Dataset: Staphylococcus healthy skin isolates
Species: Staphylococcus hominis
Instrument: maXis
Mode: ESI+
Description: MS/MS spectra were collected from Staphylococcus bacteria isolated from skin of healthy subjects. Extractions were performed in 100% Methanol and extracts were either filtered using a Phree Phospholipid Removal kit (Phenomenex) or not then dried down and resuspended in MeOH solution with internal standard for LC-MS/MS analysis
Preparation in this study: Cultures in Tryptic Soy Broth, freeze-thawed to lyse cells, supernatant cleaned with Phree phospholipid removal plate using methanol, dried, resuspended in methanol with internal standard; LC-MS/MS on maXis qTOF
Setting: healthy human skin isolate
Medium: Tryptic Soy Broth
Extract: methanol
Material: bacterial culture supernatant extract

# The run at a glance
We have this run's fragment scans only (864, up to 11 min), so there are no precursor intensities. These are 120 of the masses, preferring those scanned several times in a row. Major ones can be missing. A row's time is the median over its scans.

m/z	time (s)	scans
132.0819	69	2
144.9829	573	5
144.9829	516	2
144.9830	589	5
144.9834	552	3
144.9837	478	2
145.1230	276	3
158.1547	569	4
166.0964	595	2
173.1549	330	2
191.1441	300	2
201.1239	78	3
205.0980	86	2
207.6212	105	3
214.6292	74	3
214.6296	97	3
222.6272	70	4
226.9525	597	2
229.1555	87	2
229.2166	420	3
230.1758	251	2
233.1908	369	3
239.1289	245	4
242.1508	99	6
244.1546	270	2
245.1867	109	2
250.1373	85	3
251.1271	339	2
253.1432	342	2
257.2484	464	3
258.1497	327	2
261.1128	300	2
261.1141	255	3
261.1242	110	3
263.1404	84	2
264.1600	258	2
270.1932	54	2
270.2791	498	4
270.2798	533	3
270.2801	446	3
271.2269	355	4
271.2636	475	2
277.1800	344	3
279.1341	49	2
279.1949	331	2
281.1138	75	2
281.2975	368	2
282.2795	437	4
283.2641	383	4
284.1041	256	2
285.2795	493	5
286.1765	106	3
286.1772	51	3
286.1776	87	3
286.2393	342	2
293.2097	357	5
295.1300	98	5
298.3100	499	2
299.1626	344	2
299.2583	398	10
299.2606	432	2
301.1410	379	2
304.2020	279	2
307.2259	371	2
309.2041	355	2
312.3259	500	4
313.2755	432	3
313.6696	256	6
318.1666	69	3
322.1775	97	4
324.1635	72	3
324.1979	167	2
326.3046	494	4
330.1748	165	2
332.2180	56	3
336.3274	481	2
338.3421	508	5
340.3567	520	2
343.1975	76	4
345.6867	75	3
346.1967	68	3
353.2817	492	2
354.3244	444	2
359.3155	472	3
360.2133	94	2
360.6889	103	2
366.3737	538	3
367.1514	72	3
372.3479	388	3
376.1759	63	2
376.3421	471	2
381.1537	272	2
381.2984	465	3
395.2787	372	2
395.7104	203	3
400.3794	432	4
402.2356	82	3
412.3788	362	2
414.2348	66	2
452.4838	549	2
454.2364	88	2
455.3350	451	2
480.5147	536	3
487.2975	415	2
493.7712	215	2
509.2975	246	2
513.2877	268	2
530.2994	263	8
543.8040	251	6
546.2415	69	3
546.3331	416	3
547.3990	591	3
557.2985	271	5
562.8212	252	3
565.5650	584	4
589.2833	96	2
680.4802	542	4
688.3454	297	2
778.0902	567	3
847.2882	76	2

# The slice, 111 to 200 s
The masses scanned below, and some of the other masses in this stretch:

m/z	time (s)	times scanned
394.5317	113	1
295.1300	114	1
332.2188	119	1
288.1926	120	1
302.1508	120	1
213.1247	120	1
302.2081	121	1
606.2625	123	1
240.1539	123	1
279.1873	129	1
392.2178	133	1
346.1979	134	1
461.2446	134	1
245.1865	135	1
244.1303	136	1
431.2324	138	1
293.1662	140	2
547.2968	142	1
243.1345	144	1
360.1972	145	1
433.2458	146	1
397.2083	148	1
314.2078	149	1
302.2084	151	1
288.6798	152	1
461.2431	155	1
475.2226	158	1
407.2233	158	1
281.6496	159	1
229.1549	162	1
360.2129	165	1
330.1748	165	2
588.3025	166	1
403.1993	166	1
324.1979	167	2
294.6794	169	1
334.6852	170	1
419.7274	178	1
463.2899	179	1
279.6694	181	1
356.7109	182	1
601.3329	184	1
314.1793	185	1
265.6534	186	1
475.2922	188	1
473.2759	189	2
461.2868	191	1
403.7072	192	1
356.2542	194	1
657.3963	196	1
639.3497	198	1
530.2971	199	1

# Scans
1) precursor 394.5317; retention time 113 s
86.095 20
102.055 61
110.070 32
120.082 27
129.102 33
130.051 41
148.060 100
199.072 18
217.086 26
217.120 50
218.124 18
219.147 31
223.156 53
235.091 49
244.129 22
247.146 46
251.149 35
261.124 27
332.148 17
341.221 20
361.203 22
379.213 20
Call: By mass alone: 102.055 C4H8NO2+, 86.095 C5H12N+. Commonly read as 86.095 (leucine or isoleucine immonium), though other structures fit.

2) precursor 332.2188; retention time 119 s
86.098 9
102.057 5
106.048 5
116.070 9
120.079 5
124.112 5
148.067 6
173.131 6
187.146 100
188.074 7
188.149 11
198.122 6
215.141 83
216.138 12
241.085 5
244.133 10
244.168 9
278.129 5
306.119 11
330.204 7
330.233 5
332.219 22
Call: C15H30N3O5+; most likely C15H29N3O5 as [M+H]+. No structure assigned.
Ranked candidates for C15H29N3O5 [M+H]+:
Thr-Ile-Val, CCC(C)C(NC(=O)C(N)C(C)O)C(=O)NC(C(=O)O)C(C)C (7%)
Thr-Leu-Val, CC(C)CC(NC(=O)C(N)C(C)O)C(=O)NC(C(=O)O)C(C)C (5%)
other (88%)
Assigned peaks:
m/z 86.098 C5H12N+
m/z 106.048 C3H8NO3+
m/z 116.070 C5H10NO2+
m/z 120.079 C8H10N+
m/z 124.112 C8H14N+
m/z 173.131 C13H17+
m/z 187.146 C9H19N2O2+
m/z 198.122 C9H16N3O2+
m/z 215.141 C10H19N2O3+
m/z 216.138 C14H18NO+
m/z 332.219 C15H30N3O5+ precursor

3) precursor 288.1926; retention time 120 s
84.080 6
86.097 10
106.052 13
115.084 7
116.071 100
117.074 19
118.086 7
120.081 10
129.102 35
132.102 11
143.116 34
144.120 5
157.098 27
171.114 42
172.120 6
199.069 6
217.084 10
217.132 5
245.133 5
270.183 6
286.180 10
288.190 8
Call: C13H26N3O4+; most likely C13H25N3O4 as [M+H]+. No structure assigned.
Ranked candidates for C13H25N3O4 [M+H]+:
Gly-Leu-Val, CC(C)CC(NC(=O)CN)C(=O)NC(C(=O)O)C(C)C (14%)
Gly-Ile-Val, CCC(C)C(NC(=O)CN)C(=O)NC(C(=O)O)C(C)C (4%)
other (82%)
Assigned peaks:
m/z 84.080 C5H10N+
m/z 86.097 C5H12N+
m/z 116.071 C5H10NO2+
m/z 118.086 C5H12NO2+
m/z 120.081 C8H10N+
m/z 129.102 C6H13N2O+
m/z 132.102 C6H14NO2+
m/z 143.116 C7H15N2O+
m/z 157.098 C7H13N2O2+
m/z 171.114 C8H15N2O2+
m/z 217.132 C13H17N2O+
m/z 270.183 C13H24N3O3+ (H2O lost)
m/z 288.190 C13H26N3O4+ precursor

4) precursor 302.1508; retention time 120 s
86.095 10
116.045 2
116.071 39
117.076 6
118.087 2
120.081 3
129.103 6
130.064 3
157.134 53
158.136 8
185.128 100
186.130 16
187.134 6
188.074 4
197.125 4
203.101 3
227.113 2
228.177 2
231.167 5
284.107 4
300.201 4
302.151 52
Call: By mass alone: 116.071 C5H10NO2+, 86.095 C5H12N+.

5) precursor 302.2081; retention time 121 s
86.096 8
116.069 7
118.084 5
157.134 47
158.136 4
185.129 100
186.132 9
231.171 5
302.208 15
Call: C14H28N3O4+; most likely C14H27N3O4 as [M+H]+. No structure assigned.
Ranked candidates for C14H27N3O4 [M+H]+:
Ala-Ile-Val, CCC(C)C(NC(=O)C(C)N)C(=O)NC(C(=O)O)C(C)C (7%)
Ala-Leu-Val, CC(C)CC(NC(=O)C(C)N)C(=O)NC(C(=O)O)C(C)C (5%)
other (88%)
Assigned peaks:
m/z 86.096 C5H12N+
m/z 116.069 C5H10NO2+
m/z 118.084 C5H12NO2+
m/z 157.134 C8H17N2O+
m/z 185.129 C9H17N2O2+
m/z 231.171 C11H23N2O3+ (C3H5NO lost)
m/z 302.208 C14H28N3O4+ precursor

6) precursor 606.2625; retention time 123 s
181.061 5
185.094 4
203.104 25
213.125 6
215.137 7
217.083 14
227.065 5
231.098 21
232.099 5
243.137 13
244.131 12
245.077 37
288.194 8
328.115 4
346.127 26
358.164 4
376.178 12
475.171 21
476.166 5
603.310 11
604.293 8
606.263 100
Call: C24H40N5O13+; most likely C24H39N5O13 as [M+H]+. No structure assigned.
Ranked candidates for C24H39N5O13 [M+H]+:
CCC(C)C(NC(=O)C(CCC(=O)O)NC(=O)C(CC(=O)O)NC(=O)C(CCC(=O)O)NC(=O)C(N)C(C)O)C(=O)O (in silico) (6%)
CC(C)CC(NC(=O)C(CCC(=O)O)NC(=O)C(CC(=O)O)NC(=O)C(CCC(=O)O)NC(=O)C(N)C(C)O)C(=O)O (in silico) (4%)
other (90%)
Assigned peaks:
m/z 181.061 C8H9N2O3+
m/z 203.104 C8H15N2O4+
m/z 227.065 C9H11N2O5+
m/z 231.098 C9H15N2O5+
m/z 243.137 C16H19O2+
m/z 245.077 C9H13N2O6+
m/z 346.127 C13H20N3O8+
m/z 358.164 C15H24N3O7+
m/z 606.263 C24H40N5O13+ precursor

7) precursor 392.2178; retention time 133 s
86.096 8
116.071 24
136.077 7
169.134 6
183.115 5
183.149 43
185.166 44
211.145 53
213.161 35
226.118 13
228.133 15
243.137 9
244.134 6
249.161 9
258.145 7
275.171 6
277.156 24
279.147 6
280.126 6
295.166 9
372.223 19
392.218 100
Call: C20H30N3O5+; most likely C20H29N3O5 as [M+H]+. No structure assigned.
Assigned peaks:
m/z 86.096 C5H12N+
m/z 116.071 C5H10NO2+
m/z 136.077 C8H10NO+
m/z 169.134 C9H17N2O+
m/z 183.149 C10H19N2O+
m/z 185.166 C10H21N2O+
m/z 211.145 C11H19N2O2+
m/z 226.118 C10H16N3O3+
m/z 228.133 C10H18N3O3+
m/z 243.137 C16H19O2+
m/z 244.134 C15H18NO2+
m/z 277.156 C15H21N2O3+
m/z 279.147 C18H19N2O+
m/z 280.126 C13H18N3O4+
m/z 295.166 C15H23N2O4+ (C5H7NO lost)
m/z 392.218 C20H30N3O5+ precursor

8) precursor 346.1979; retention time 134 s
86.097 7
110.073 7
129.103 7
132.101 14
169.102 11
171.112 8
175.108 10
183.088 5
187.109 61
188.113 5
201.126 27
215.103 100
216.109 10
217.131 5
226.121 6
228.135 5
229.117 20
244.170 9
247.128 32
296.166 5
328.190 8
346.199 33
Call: C15H28N3O6+; most likely C15H27N3O6 as [M+H]+. No structure assigned.
Assigned peaks:
m/z 86.097 C5H12N+
m/z 129.103 C6H13N2O+
m/z 132.101 C6H14NO2+
m/z 169.102 C13H13+
m/z 171.112 C8H15N2O2+
m/z 175.108 C7H15N2O3+
m/z 187.109 C8H15N2O3+
m/z 201.126 C14H17O+
m/z 215.103 C9H15N2O4+
m/z 226.121 C10H16N3O3+
m/z 228.135 C10H18N3O3+
m/z 229.117 C10H17N2O4+
m/z 247.128 C10H19N2O5+ (C5H9NO lost)
m/z 328.190 C15H26N3O5+ (H2O lost)
m/z 346.199 C15H28N3O6+ precursor

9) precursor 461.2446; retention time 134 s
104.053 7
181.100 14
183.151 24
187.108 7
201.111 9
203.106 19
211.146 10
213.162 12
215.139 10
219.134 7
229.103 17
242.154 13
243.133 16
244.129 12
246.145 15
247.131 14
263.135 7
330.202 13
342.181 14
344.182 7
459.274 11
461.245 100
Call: C20H37N4O6S+; most likely C20H36N4O6S as [M+H]+. No structure assigned. A better scan would help confirm this.
Ranked candidates for C20H36N4O6S [M+H]+:
CSCCC(N)C(=O)N1CCCC1C(=O)NC(CC(C)C)C(=O)NC(C(=O)O)C(C)O (in silico) (12%)
CCC(C)C(NC(=O)C1CCCN1C(=O)C(N)CCSC)C(=O)NC(C(=O)O)C(C)O (in silico) (5%)
other (83%)
Assigned peaks:
m/z 104.053 C4H10NS+
m/z 183.151 C10H19N2O+
m/z 187.108 C8H15N2O3+
m/z 201.111 C10H17O4+
m/z 203.106 C13H15O2+
m/z 215.139 C10H19N2O3+
m/z 219.134 C9H19N2O4+
m/z 243.133 C11H19N2O4+
m/z 244.129 C10H18N3O4+
m/z 246.145 C10H20N3O4+
m/z 263.135 C9H19N4O5+
m/z 461.245 C20H37N4O6S+ precursor

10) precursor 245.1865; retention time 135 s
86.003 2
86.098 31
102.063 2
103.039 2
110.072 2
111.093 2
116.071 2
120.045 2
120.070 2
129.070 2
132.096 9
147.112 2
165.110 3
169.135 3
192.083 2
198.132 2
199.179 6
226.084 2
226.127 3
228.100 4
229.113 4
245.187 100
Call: C12H25N2O3+; most likely C12H24N2O3 as [M+H]+. No structure assigned.
Assigned peaks:
m/z 86.098 C5H12N+
m/z 103.039 C4H7O3+
m/z 111.093 C6H11N2+
m/z 116.071 C5H10NO2+
m/z 120.045 C7H6NO+
m/z 129.070 C10H9+
m/z 147.112 C6H15N2O2+ (C6H10O lost)
m/z 169.135 C9H17N2O+ (C3H8O2 lost)
m/z 199.179 C11H23N2O+ (CH2O2 lost)
m/z 245.187 C12H25N2O3+ precursor

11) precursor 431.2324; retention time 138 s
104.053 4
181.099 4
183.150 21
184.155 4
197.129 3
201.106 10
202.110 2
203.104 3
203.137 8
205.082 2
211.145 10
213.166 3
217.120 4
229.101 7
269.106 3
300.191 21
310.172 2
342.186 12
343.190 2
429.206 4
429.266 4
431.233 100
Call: C19H35N4O5S+; most likely C19H34N4O5S as [M+H]+. No structure assigned.
Ranked candidates for C19H34N4O5S [M+H]+:
CSCCC(N)C(=O)N1CCCC1C(=O)NC(CC(C)C)C(=O)NC(C)C(=O)O (in silico) (7%)
CCC(C)C(NC(=O)C1CCCN1C(=O)C(N)CCSC)C(=O)NC(C)C(=O)O (in silico) (3%)
other (90%)
Assigned peaks:
m/z 104.053 C4H10NS+
m/z 183.150 C10H19N2O+
m/z 197.129 C10H17N2O2+
m/z 201.106 C9H17N2OS+
m/z 203.104 C8H15N2O4+
m/z 203.137 C9H19N2O3+
m/z 205.082 C7H13N2O5+
m/z 211.145 C11H19N2O2+
m/z 213.166 C13H25S+
m/z 269.106 C11H17N4O2S+
m/z 300.191 C14H26N3O4+
m/z 310.172 C15H24N3O4+
m/z 342.186 C16H28N3O3S+ (C3H7NO2 lost)
m/z 431.233 C19H35N4O5S+ precursor

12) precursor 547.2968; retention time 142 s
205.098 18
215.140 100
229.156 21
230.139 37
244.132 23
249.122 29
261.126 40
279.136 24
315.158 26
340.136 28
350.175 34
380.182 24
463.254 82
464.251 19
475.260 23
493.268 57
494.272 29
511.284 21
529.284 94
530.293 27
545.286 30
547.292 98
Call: Neutral losses: H2O to 529.284, 3 H2O to 493.268. Candidate ion formulas, none certain: C29H43N2O8+ 0.18.

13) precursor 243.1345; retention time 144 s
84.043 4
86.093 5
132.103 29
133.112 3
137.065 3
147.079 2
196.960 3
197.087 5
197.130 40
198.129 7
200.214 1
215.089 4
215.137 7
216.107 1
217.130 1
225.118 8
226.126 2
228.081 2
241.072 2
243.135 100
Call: C11H19N2O4+; most likely C11H18N2O4 as [M+H]+. No structure assigned. A better scan would help confirm this.
Ranked candidates for C11H18N2O4 [M+H]+:
Pyroglutamylleucine, CC(C)CC(NC(=O)C1CCC(=O)N1)C(=O)O (29%)
PyroglutamylIsoleucine, CCC(C)C(NC(=O)C1CCC(=O)N1)C(=O)O (12%)
2-[(5-oxopyrrolidine-2-carbonyl)amino]hexanoic acid, CCCCC(NC(=O)C1CCC(=O)N1)C(=O)O (6%)
other (53%)
Assigned peaks:
m/z 84.043 C4H6NO+
m/z 132.103 C6H14NO2+
m/z 147.079 C10H11O+
m/z 197.130 C10H17N2O2+ (CH2O2 lost)
m/z 215.137 C10H19N2O3+ (CO lost)
m/z 243.135 C11H19N2O4+ precursor

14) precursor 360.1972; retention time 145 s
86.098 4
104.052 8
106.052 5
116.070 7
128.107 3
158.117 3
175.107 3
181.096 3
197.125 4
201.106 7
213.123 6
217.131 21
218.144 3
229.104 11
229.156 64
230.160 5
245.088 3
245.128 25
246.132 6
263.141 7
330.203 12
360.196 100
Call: C16H30N3O4S+; most likely C16H29N3O4S as [M+H]+. No structure assigned. A better scan would help confirm this.
Ranked candidates for C16H29N3O4S [M+H]+:
Met-Pro-Ile, CCC(C)C(NC(=O)C1CCCN1C(=O)C(N)CCSC)C(=O)O (21%)
Met-Pro-Leu, CSCCC(N)C(=O)N1CCCC1C(=O)NC(CC(C)C)C(=O)O (17%)
other (62%)
Assigned peaks:
m/z 86.098 C5H12N+
m/z 104.052 C4H10NS+
m/z 116.070 C5H10NO2+
m/z 128.107 C7H14NO+
m/z 158.117 C8H16NO2+
m/z 175.107 C7H15N2O3+
m/z 181.096 C9H13N2O2+
m/z 201.106 C9H17N2OS+
m/z 213.123 C10H17N2O3+
m/z 229.104 C15H17S+
m/z 229.156 C11H21N2O3+
m/z 245.128 C14H17N2O2+
m/z 360.196 C16H30N3O4S+ precursor

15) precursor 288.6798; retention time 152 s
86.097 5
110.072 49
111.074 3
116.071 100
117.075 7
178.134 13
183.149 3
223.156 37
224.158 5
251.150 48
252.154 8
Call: By mass alone: 86.097 C5H12N+.

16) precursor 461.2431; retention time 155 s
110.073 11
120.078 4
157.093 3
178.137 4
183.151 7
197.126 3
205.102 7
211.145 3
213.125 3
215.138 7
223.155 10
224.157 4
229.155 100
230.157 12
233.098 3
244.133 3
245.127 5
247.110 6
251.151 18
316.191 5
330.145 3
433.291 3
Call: C20H37N4O6S+; most likely C20H36N4O6S as [M+H]+. No structure assigned. A better scan would help confirm this.
Ranked candidates for C20H36N4O6S [M+H]+:
CCC(C)C(NC(=O)C1CCCN1C(=O)C(CCSC)NC(=O)C(N)C(C)O)C(=O)O (in silico) (9%)
CSCCC(NC(=O)C(N)C(C)O)C(=O)N1CCCC1C(=O)NC(CC(C)C)C(=O)O (in silico) (4%)
other (87%)
Assigned peaks:
m/z 120.078 C3H10N3O2+
m/z 178.137 C7H20N3S+
m/z 183.151 C10H19N2O+
m/z 215.138 C10H19N2O3+
m/z 229.155 C11H21N2O3+
m/z 245.127 C14H17N2O2+

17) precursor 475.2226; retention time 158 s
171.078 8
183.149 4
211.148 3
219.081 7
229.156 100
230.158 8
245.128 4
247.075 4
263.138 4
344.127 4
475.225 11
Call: C20H35N4O7S+; most likely C20H34N4O7S as [M+H]+. No structure assigned.
Ranked candidates for C20H34N4O7S [M+H]+:
CCC(C)C(NC(=O)C1CCCN1C(=O)C(CCSC)NC(=O)C(N)CC(=O)O)C(=O)O (in silico) (12%)
CSCCC(NC(=O)C(N)CC(=O)O)C(=O)N1CCCC1C(=O)NC(CC(C)C)C(=O)O (in silico) (4%)
other (84%)
Assigned peaks:
m/z 171.078 C7H11N2O3+
m/z 183.149 C10H19N2O+
m/z 229.156 C11H21N2O3+
m/z 263.138 C14H19N2O3+
m/z 475.225 C20H35N4O7S+ precursor

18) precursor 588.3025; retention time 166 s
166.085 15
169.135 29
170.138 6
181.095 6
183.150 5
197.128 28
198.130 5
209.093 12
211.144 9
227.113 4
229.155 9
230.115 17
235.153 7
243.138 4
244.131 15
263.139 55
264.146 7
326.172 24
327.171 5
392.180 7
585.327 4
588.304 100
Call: C29H42N5O8+; most likely C29H41N5O8 as [M+H]+. No structure assigned.
Ranked candidates for C29H41N5O8 [M+H]+:
CC(C)C(NC(=O)C1CCCN1)C(=O)NC(CCC(=O)O)C(=O)N1CCCC1C(=O)NC(Cc1ccccc1)C(=O)O (11%)
other (89%)
Assigned peaks:
m/z 169.135 C9H17N2O+
m/z 183.150 C10H19N2O+
m/z 197.128 C10H17N2O2+
m/z 209.093 C10H13N2O3+
m/z 211.144 C11H19N2O2+
m/z 229.155 C11H21N2O3+
m/z 243.138 C16H19O2+
m/z 263.139 C14H19N2O3+
m/z 327.171 C19H23N2O3+
m/z 588.304 C29H42N5O8+ precursor

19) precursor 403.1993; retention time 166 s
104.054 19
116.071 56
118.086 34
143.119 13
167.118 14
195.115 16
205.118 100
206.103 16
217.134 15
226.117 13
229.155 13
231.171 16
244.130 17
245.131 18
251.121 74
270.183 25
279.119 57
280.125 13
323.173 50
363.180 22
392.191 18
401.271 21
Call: By mass alone: 118.086 C5H12NO2+, 116.071 C5H10NO2+.

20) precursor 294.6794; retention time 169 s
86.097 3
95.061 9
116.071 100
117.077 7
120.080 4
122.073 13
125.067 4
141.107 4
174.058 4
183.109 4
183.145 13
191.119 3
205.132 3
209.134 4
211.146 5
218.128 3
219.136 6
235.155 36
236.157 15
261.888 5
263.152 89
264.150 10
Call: No annotation.

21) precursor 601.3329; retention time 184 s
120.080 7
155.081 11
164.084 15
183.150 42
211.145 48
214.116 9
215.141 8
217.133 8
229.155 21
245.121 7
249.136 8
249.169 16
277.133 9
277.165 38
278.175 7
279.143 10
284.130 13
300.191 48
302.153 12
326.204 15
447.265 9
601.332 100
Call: C30H45N6O7+; most likely C30H44N6O7 as [M+H]+. No structure assigned. A better scan would help confirm this.
Assigned peaks:
m/z 120.080 C8H10N+
m/z 155.081 C7H11N2O2+
m/z 183.150 C10H19N2O+
m/z 211.145 C11H19N2O2+
m/z 217.133 C13H17N2O+
m/z 229.155 C11H21N2O3+
m/z 277.133 C18H17N2O+
m/z 278.175 C16H24NO3+
m/z 284.130 C17H18NO3+
m/z 300.191 C14H26N3O4+
m/z 601.332 C30H45N6O7+ precursor

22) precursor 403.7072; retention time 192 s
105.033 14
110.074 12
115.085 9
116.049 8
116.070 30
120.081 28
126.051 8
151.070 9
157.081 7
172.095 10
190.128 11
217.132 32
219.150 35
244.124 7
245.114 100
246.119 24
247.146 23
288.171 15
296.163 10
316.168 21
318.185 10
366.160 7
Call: By mass alone: 116.070 C5H10NO2+, 115.085 C5H11N2O+.

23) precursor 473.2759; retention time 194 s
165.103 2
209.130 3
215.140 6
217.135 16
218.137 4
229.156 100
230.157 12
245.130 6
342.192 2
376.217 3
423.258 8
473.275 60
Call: C25H37N4O5+; most likely C25H36N4O5 as [M+H]+. No structure assigned.
Ranked candidates for C25H36N4O5 [M+H]+:
CCC(C)C(NC(=O)C1CCCN1C(=O)C(Cc1ccccc1)NC(=O)C1CCCN1)C(=O)O (in silico) (19%)
CC(C)CC(NC(=O)C1CCCN1C(=O)C(Cc1ccccc1)NC(=O)C1CCCN1)C(=O)O (in silico) (3%)
other (78%)
Assigned peaks:
m/z 217.135 C13H17N2O+
m/z 229.156 C11H21N2O3+
m/z 423.258 C21H35N4O5+ (C4H2 lost)
m/z 473.275 C25H37N4O5+ precursor

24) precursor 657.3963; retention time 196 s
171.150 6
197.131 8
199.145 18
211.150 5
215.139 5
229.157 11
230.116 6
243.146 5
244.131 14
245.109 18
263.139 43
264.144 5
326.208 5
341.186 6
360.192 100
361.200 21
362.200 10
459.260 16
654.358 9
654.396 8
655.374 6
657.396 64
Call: [M+H]+ of C34H52N6O7; a weak lead is CC(C)C(N)C(=O)NC(C(=O)NC(C(=O)N1CCCC1C(=O)N1CCCC1C(=O)NC(Cc1ccccc1)C(=O)O)C(C)C)C(C)C or something close to it. Class: Polypeptides.
Assigned peaks:
m/z 171.150 C9H19N2O+
m/z 197.131 C15H17+
m/z 199.145 C10H19N2O2+
m/z 215.139 C10H19N2O3+
m/z 263.139 C14H19N2O3+
m/z 657.396 C34H53N6O7+ precursor

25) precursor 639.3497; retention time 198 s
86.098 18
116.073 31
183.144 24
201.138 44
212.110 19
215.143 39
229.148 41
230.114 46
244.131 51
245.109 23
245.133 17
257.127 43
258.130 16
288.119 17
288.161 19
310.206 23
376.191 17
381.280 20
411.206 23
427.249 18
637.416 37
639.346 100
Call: C33H47N6O7+; most likely C33H46N6O7 as [M+H]+. No structure assigned. A better scan would help confirm this.
Assigned peaks:
m/z 86.098 C5H12N+
m/z 201.138 C13H17N2+
m/z 215.143 C15H19O+
m/z 230.114 C9H16N3O4+
m/z 257.127 C15H17N2O2+
m/z 288.119 C11H18N3O6+
m/z 288.161 C17H22NO3+
m/z 310.206 C11H28N5O5+
m/z 376.191 C24H26NO3+
m/z 411.206 C22H27N4O4+
m/z 639.346 C33H47N6O7+ precursor

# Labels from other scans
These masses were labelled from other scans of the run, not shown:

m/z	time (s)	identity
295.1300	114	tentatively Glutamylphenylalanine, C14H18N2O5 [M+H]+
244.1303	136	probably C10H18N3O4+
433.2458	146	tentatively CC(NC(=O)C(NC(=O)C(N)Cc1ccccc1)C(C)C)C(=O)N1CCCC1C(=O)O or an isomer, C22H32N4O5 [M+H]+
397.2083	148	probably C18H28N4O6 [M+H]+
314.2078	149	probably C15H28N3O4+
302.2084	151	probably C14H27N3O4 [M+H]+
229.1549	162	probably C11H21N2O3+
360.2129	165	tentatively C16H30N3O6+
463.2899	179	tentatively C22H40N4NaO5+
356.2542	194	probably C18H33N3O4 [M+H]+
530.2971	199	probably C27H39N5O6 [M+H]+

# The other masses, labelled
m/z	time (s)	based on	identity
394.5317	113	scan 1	not assigned
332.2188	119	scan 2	probably C15H29N3O5 [M+H]+
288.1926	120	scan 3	probably C13H25N3O4 [M+H]+
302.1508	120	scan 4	not assigned
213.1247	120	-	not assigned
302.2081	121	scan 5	probably C14H27N3O4 [M+H]+
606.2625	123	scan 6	probably C24H39N5O13 [M+H]+
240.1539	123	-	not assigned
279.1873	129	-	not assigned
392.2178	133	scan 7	probably C20H29N3O5 [M+H]+
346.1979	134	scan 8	probably C15H27N3O6 [M+H]+
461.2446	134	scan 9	probably C20H36N4O6S [M+H]+
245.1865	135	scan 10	probably C12H24N2O3 [M+H]+
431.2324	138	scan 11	probably C19H34N4O5S [M+H]+
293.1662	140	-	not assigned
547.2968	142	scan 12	not assigned
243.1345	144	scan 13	probably C11H18N2O4 [M+H]+
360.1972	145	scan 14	probably C16H29N3O4S [M+H]+
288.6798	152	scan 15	not assigned
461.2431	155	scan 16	probably C20H36N4O6S [M+H]+
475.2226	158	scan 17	probably C20H34N4O7S [M+H]+
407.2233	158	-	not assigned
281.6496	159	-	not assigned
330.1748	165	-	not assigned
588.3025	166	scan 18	probably C29H41N5O8 [M+H]+
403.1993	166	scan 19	not assigned
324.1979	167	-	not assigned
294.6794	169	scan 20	not assigned
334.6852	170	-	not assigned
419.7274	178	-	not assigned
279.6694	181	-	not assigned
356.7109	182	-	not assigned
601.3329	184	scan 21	probably C30H44N6O7 [M+H]+
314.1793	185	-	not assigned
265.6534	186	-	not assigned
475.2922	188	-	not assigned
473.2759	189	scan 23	probably C25H36N4O5 [M+H]+
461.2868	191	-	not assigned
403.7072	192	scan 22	not assigned
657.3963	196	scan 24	tentatively CC(C)C(N)C(=O)NC(C(=O)NC(C(=O)N1CCCC1C(=O)N1CCCC1C(=O)NC(Cc1ccccc1)C(=O)O)C(C)C)C(C)C or an isomer, C34H52N6O7 [M+H]+
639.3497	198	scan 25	probably C33H46N6O7 [M+H]+